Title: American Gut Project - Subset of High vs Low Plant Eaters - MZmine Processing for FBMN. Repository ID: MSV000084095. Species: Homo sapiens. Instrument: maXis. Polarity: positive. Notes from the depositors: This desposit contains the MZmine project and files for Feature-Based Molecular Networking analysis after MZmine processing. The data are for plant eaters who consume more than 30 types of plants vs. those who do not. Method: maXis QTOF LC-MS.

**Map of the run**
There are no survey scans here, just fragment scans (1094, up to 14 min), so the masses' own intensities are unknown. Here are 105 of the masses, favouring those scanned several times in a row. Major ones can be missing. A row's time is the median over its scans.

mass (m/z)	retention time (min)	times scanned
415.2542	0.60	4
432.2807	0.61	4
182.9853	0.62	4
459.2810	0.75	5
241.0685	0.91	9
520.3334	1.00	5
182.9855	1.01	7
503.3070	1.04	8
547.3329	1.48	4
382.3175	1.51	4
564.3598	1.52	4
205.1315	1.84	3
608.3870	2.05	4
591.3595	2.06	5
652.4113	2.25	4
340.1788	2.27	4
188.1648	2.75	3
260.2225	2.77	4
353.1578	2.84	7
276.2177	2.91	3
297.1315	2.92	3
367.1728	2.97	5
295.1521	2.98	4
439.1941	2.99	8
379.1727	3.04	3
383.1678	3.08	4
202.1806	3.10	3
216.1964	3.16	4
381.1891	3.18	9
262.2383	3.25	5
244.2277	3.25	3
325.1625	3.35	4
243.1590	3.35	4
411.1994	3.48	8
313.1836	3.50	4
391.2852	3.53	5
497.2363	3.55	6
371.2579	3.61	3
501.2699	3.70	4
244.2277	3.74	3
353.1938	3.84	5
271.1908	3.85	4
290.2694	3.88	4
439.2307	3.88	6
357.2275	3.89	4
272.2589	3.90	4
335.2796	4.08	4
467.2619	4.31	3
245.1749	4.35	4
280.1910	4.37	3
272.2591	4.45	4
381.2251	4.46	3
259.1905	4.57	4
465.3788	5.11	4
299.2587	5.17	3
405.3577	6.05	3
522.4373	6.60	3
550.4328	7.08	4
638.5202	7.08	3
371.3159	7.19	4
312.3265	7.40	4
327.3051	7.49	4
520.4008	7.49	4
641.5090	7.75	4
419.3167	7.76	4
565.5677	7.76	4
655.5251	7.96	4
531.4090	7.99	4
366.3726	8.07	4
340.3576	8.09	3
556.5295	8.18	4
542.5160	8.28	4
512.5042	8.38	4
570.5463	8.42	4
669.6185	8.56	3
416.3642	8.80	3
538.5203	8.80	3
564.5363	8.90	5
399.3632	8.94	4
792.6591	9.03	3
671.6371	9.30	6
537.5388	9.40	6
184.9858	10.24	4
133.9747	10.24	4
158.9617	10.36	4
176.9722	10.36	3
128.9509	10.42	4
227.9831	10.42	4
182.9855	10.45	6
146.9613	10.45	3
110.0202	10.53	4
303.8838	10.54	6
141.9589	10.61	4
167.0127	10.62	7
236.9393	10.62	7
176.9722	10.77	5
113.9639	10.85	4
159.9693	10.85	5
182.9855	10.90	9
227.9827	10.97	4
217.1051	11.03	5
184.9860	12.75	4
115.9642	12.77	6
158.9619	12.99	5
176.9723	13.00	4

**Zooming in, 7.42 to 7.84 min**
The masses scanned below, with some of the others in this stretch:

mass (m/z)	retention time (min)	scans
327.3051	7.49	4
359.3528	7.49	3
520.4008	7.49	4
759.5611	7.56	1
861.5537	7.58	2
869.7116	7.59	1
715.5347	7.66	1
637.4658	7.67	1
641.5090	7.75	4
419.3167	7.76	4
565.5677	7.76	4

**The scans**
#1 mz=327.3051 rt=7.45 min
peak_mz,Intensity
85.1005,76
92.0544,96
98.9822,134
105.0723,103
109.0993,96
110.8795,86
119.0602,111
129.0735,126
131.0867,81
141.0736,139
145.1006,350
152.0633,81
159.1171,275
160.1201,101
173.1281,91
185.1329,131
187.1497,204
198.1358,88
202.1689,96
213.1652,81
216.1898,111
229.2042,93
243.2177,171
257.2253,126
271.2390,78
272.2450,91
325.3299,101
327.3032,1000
Tentative composition C24H39+.

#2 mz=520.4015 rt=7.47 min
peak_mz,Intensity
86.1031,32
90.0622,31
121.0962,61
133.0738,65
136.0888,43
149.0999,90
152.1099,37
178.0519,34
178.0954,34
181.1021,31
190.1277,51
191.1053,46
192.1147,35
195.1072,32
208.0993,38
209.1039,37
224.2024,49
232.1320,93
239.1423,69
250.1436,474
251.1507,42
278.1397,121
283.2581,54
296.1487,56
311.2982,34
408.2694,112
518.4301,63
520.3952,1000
Candidate ion formulas, none certain: C31H54NO5+ 0.11. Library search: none.

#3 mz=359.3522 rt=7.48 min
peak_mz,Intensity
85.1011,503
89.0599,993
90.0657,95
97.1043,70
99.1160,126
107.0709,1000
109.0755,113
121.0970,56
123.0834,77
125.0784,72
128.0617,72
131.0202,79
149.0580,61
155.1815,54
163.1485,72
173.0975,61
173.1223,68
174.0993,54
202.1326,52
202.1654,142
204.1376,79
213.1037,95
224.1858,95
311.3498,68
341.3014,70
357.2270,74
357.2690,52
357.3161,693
C22H47O3+; most likely C22H46O3 as [M+H]+. No structure assigned. This scan alone may not settle the call.
Structure candidates for C22H46O3 [M+H]+, most likely first: 2-(2-octadecoxyethoxy)ethanol, CCCCCCCCCCCCCCCCCCOCCOCCO, p=0.39 | 2-[2-(16-methylheptadecoxy)ethoxy]ethanol, CC(C)CCCCCCCCCCCCCCCOCCOCCO, p=0.04 | something else, p=0.57
Annotated peaks: m/z 163.1485 C12H19+ | m/z 107.0709 C4H11O3+ | m/z 99.1160 C7H15+ | m/z 85.1011 C6H13+

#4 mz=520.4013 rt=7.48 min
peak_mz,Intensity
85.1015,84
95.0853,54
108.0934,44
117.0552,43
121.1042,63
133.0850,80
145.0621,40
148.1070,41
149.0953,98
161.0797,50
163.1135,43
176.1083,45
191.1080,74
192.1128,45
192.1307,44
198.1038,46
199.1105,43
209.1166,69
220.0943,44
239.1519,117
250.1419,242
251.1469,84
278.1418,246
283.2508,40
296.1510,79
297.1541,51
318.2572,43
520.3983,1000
By mass alone: 117.0552 C5H9O3+, 95.0853 C7H11+, 85.1015 C6H13+. Formula: undetermined. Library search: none.

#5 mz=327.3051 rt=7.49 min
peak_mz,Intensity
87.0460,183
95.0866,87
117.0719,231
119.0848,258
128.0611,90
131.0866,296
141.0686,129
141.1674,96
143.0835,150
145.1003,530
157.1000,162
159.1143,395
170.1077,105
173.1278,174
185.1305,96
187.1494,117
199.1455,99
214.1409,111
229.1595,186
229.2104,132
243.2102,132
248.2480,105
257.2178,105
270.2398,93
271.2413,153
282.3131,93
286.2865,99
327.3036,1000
Tentative composition C24H39+. This scan alone may not settle the call.

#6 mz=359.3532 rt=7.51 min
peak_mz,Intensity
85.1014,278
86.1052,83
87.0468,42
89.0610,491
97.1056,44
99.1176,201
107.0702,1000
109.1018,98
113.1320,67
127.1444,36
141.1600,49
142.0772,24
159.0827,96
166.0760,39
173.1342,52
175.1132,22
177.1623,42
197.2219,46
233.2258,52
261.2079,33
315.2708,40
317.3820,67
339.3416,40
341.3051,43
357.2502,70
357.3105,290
Tentative composition C22H47O3+. This scan alone may not settle the call.
Structure candidates for C22H46O3 [M+H]+, most likely first: 2-(2-octadecoxyethoxy)ethanol, CCCCCCCCCCCCCCCCCCOCCOCCO, p=0.31 | 2-[2-(16-methylheptadecoxy)ethoxy]ethanol, CC(C)CCCCCCCCCCCCCCCOCCOCCO, p=0.03 | something else, p=0.66
Annotated peaks: m/z 113.1320 C8H17+ | m/z 109.1018 C8H13+ | m/z 107.0702 C4H11O3+ | m/z 99.1176 C7H15+ | m/z 85.1014 C6H13+

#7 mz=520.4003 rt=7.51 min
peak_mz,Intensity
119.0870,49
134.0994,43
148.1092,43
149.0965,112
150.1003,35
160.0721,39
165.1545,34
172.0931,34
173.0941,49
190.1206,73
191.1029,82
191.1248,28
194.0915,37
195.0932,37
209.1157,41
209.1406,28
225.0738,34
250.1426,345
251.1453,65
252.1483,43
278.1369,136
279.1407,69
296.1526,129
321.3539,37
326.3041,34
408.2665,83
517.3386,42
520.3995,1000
By mass alone: 149.0965 C10H13O+. Formula: undetermined. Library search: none.

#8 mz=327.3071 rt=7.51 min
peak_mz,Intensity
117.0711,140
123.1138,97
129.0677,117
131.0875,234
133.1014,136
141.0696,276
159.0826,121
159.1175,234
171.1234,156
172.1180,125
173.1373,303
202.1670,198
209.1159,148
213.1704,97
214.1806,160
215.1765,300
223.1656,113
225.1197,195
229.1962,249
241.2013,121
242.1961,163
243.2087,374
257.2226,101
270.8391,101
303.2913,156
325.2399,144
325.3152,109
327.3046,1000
By mass alone: 159.1175 C12H15+. Formula: undetermined. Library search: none.

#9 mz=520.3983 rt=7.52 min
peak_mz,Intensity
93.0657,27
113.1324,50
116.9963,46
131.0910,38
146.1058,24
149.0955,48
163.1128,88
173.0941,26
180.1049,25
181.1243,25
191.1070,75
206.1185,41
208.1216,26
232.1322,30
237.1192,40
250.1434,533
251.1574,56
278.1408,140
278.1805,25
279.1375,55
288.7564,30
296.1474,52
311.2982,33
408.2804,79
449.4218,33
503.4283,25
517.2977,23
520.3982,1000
Tentative composition C31H54NO5+.
Annotated peaks: m/z 520.3982 C31H54NO5+ precursor | m/z 279.1375 C19H19O2+ | m/z 250.1434 C14H20NO3+ | m/z 232.1322 C14H18NO2+ | m/z 206.1185 C12H16NO2+ | m/z 191.1070 C12H15O2+ | m/z 163.1128 C11H15O+ | m/z 149.0955 C10H13O+ | m/z 113.1324 C8H17+

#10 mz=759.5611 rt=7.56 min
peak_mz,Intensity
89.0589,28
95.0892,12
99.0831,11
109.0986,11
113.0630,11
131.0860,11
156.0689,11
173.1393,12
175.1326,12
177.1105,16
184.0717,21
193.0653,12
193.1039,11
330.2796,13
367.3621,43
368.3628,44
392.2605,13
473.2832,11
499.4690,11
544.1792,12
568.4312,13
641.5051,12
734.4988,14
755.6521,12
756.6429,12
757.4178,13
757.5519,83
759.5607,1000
By mass alone: 173.1393 C7H17N4O+, 131.0860 C10H11+, 89.0589 C4H9O2+. Formula: undetermined. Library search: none.

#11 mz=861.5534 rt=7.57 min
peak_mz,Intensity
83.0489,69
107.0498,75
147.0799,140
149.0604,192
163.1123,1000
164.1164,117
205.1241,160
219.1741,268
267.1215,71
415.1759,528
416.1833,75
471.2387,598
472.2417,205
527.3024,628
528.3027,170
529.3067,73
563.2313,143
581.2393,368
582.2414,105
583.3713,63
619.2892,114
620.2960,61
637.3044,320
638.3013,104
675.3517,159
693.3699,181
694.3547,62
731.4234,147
By mass alone: 163.1123 C11H15O+, 107.0498 C7H7O+. Formula: undetermined. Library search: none.

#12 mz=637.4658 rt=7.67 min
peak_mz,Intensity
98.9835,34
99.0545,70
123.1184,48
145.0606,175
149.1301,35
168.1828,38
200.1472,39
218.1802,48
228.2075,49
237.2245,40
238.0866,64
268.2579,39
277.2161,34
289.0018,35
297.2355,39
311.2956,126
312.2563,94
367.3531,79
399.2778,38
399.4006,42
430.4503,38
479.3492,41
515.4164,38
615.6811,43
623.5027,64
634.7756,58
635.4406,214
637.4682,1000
By mass alone: 145.0606 C5H9N2O3+, 99.0545 C4H7N2O+. Formula: undetermined. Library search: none.

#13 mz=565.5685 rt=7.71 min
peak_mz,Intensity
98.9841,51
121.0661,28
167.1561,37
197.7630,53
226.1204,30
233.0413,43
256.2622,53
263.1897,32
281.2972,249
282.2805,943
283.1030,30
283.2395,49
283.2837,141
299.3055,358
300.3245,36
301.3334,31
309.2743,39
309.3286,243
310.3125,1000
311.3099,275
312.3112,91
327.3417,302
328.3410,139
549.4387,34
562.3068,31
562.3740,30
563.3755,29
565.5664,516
Likely N-[2-(hexadecanoylamino)ethyl]octadecanamide, CCCCCCCCCCCCCCCCCC(=O)NCCNC(=O)CCCCCCCCCCCCCCC or a close isomer (C36H72N2O2, [M+H]+).
Annotated peaks: m/z 565.5664 C36H73N2O2+ precursor | m/z 310.3125 C20H40NO+ | m/z 299.3055 C18H39N2O+ | m/z 283.2395 C16H31N2O2+ | m/z 282.2805 C18H36NO+ | m/z 256.2622 C16H34NO+

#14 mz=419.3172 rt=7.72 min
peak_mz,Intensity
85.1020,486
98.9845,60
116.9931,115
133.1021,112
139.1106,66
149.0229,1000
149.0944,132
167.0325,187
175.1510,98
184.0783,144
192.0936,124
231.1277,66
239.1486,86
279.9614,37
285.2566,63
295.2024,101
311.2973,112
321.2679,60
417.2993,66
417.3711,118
Tentatively Diisononyl phthalate, CC(C)CCCCCCOC(=O)c1ccccc1C(=O)OCCCCCCC(C)C or a related isomer (C26H42O4, [M+H]+).
Structure candidates for C26H42O4 [M+H]+, most likely first: Diisononyl phthalate, CC(C)CCCCCCOC(=O)c1ccccc1C(=O)OCCCCCCC(C)C, p=0.08 | Octyl decyl phthalate, CCCCCCCCCCOC(=O)c1ccccc1C(=O)OCCCCCCCC, p=0.03 | something else, p=0.89
Annotated peaks: m/z 285.2566 C21H33+ loss of C5H10O4 | m/z 192.0936 C15H12+• | m/z 149.0229 C8H5O3+ | m/z 133.1021 C10H13+ | m/z 85.1020 C6H13+

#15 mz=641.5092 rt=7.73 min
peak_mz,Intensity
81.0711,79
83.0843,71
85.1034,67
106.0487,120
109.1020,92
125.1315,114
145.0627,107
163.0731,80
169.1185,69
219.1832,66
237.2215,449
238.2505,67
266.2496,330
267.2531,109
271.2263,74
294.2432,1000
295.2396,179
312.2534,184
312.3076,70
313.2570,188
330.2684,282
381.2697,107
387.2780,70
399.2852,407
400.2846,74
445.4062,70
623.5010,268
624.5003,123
C36H69N2O7+; most likely C36H68N2O7 as [M+H]+. No structure assigned.
Structure candidates for C36H68N2O7 [M+H]+, most likely first: Topostin D (D640), CCCCCCCCCCCCCC(CC(=O)NCC(=O)NC(CO)C(=O)O)OC(=O)CCCCCCCCCCCC(C)C, p=0.14 | CC(C)CCCCCCCCCCCC(=O)OC(CCCCCCCCCCC(C)C)CC(=O)NCC(=O)NC(CO)C(=O)O, p=0.14 | NAGlySer 15:0/16:0, CCCCCCCCCCCCCCC(=O)OC(CCCCCCCC)CCCCCCC(=O)NCC(=O)NC(CO)C(=O)O, p=0.04 | something else, p=0.68
Annotated peaks: m/z 623.5010 C36H67N2O6+ loss of H2O | m/z 445.4062 C30H53O2+ loss of C6H16N2O5 | m/z 399.2852 C21H39N2O5+ | m/z 330.2684 C21H34N2O+• | m/z 312.2534 C18H34NO3+ | m/z 295.2396 C17H31N2O2+ | m/z 294.2432 C18H32NO2+ | m/z 271.2263 C16H31O3+ | m/z 266.2496 C17H32NO+ | m/z 237.2215 C16H29O+ | m/z 109.1020 C8H13+

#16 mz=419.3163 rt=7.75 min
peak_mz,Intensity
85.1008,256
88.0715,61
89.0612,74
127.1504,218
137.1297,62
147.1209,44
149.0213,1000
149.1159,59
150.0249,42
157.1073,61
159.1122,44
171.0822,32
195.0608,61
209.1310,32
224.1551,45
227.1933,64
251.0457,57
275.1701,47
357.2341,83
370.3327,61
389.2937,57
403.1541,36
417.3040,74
C26H43O4+; most likely C26H42O4 as [M+H]+. No structure assigned. Much of the strong signal is not assigned to this ion.

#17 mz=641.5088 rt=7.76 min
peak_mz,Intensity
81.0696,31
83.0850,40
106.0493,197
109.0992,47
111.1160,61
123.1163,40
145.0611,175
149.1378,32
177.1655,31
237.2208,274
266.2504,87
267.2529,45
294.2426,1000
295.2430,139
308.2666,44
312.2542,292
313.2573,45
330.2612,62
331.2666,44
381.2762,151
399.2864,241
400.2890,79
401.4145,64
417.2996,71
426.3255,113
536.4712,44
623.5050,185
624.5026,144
C36H69N2O7+; most likely C36H68N2O7 as [M+H]+. No structure assigned. Likely class: Carboxylic acids and derivatives.
Structure candidates for C36H68N2O7 [M+H]+, most likely first: Topostin D (D640), CCCCCCCCCCCCCC(CC(=O)NCC(=O)NC(CO)C(=O)O)OC(=O)CCCCCCCCCCCC(C)C, p=0.14 | CC(C)CCCCCCCCCCCC(=O)OC(CCCCCCCCCCC(C)C)CC(=O)NCC(=O)NC(CO)C(=O)O, p=0.14 | NAGlySer 15:0/16:0, CCCCCCCCCCCCCCC(=O)OC(CCCCCCCC)CCCCCCC(=O)NCC(=O)NC(CO)C(=O)O, p=0.04 | something else, p=0.68
Annotated peaks: m/z 401.4145 C29H53+ | m/z 399.2864 C21H39N2O5+ | m/z 381.2762 C21H37N2O4+ | m/z 312.2542 C18H34NO3+ | m/z 294.2426 C18H32NO2+ | m/z 237.2208 C16H29O+ | m/z 145.0611 C5H9N2O3+ | m/z 111.1160 C8H15+ | m/z 106.0493 C3H8NO3+ | m/z 83.0850 C6H11+

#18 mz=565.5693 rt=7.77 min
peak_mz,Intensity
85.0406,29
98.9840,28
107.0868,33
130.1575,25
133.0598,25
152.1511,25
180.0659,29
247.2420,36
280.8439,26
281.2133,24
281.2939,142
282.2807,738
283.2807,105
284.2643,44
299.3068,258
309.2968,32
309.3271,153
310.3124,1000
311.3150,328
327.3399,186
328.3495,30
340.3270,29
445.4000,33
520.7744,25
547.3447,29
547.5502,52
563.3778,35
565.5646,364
Likely N-[2-(hexadecanoylamino)ethyl]octadecanamide, CCCCCCCCCCCCCCCCCC(=O)NCCNC(=O)CCCCCCCCCCCCCCC or a close isomer (C36H72N2O2, [M+H]+).
Annotated peaks: m/z 565.5646 C36H73N2O2+ precursor | m/z 310.3124 C20H40NO+ | m/z 309.3271 C20H41N2+ | m/z 299.3068 C18H39N2O+ | m/z 282.2807 C18H36NO+ | m/z 281.2939 C18H37N2+

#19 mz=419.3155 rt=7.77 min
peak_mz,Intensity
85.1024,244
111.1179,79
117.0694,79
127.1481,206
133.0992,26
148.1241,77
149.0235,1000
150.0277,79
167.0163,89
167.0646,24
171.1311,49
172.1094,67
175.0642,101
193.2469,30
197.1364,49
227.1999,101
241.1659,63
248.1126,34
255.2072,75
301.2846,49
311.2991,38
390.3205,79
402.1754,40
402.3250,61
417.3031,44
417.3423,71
C26H43O4+; most likely C26H42O4 as [M+H]+. No structure assigned.
Structure candidates for C26H42O4 [M+H]+, most likely first: Diisononyl phthalate, CC(C)CCCCCCOC(=O)c1ccccc1C(=O)OCCCCCCC(C)C, p=0.26 | bis(3,4,4-trimethylhexyl) benzene-1,2-dicarboxylate, CCC(C)(C)C(C)CCOC(=O)c1ccccc1C(=O)OCCC(C)C(C)(C)CC, p=0.05 | Dinonyl phthalate, CCCCCCCCCOC(=O)c1ccccc1C(=O)OCCCCCCCCC, p=0.05 | bis(4,5,5-trimethylhexyl) benzene-1,2-dicarboxylate, CC(CCCOC(=O)c1ccccc1C(=O)OCCCC(C)C(C)(C)C)C(C)(C)C, p=0.04 | Octyl decyl phthalate, CCCCCCCCCCOC(=O)c1ccccc1C(=O)OCCCCCCCC, p=0.04 | something else, p=0.56
Annotated peaks: m/z 227.1999 C14H27O2+ loss of C12H16O2 | m/z 149.0235 C8H5O3+ | m/z 127.1481 C9H19+ | m/z 117.0694 C9H9+

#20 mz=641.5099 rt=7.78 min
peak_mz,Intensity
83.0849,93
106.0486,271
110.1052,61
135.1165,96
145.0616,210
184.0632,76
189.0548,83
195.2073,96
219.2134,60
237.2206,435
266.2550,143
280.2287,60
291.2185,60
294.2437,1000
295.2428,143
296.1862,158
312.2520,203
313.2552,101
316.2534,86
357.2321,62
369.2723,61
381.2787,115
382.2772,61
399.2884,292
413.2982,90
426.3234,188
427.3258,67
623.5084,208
Likely NAGlySer 15:0/16:0, CCCCCCCCCCCCCCC(=O)OC(CCCCCCCC)CCCCCCC(=O)NCC(=O)NC(CO)C(=O)O or a close isomer (C36H68N2O7, [M+H]+).
Structure candidates for C36H68N2O7 [M+H]+, most likely first: NAGlySer 15:0/16:0, CCCCCCCCCCCCCCC(=O)OC(CCCCCCCC)CCCCCCC(=O)NCC(=O)NC(CO)C(=O)O, p=0.15 | CC(C)CCCCCCCCCCCC(=O)OC(CCCCCCCCCCC(C)C)CC(=O)NCC(=O)NC(CO)C(=O)O, p=0.11 | Topostin D (D640), CCCCCCCCCCCCCC(CC(=O)NCC(=O)NC(CO)C(=O)O)OC(=O)CCCCCCCCCCCC(C)C, p=0.09 | CCCCCCCCCCCCCCCCCC(=O)OC(CCCCCC)CCCCCC(=O)NCC(=O)NC(CO)C(=O)O, p=0.06 | CCCCCCCCCCCCCC(=O)OC(CCCCCCCC)CCCCCCCC(=O)NCC(=O)NC(CO)C(=O)O, p=0.03 | something else, p=0.56
Annotated peaks: m/z 426.3234 C24H44NO5+ | m/z 312.2520 C18H34NO3+ | m/z 296.1862 C16H26NO4+ | m/z 295.2428 C22H31+ | m/z 294.2437 C18H32NO2+ | m/z 291.2185 C15H31O5+ | m/z 280.2287 C17H30NO2+ | m/z 237.2206 C16H29O+ | m/z 189.0548 C11H9O3+ | m/z 145.0616 C5H9N2O3+ | m/z 135.1165 C10H15+ | m/z 83.0849 C6H11+

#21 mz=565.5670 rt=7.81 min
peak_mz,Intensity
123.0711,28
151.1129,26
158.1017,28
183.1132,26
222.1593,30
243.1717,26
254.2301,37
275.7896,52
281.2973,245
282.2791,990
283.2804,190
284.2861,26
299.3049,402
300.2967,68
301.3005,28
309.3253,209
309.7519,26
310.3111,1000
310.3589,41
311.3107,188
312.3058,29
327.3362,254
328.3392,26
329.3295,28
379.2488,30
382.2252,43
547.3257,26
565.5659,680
Likely N-[2-(hexadecanoylamino)ethyl]octadecanamide, CCCCCCCCCCCCCCCCCC(=O)NCCNC(=O)CCCCCCCCCCCCCCC or a close isomer (C36H72N2O2, [M+H]+).
Annotated peaks: m/z 565.5659 C36H73N2O2+ precursor | m/z 327.3362 C20H43N2O+ | m/z 310.3111 C20H40NO+ | m/z 309.3253 C20H41N2+ | m/z 299.3049 C18H39N2O+ | m/z 282.2791 C18H36NO+

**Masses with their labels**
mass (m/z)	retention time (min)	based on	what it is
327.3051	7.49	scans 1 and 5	tentatively C24H39+
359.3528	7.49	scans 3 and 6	probably C22H46O3 [M+H]+
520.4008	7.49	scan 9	tentatively C31H54NO5+
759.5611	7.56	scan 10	unlabelled
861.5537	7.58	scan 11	unlabelled
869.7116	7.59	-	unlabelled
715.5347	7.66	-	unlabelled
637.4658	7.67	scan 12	unlabelled
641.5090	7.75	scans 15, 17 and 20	likely NAGlySer 15:0/16:0 or an isomer, C36H68N2O7 [M+H]+
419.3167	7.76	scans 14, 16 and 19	tentatively Diisononyl phthalate or an isomer, C26H42O4 [M+H]+, usually a lab contaminant
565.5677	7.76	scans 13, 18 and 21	likely N-[2-(hexadecanoylamino)ethyl]octadecanamide or an isomer, C36H72N2O2 [M+H]+, usually a lab contaminant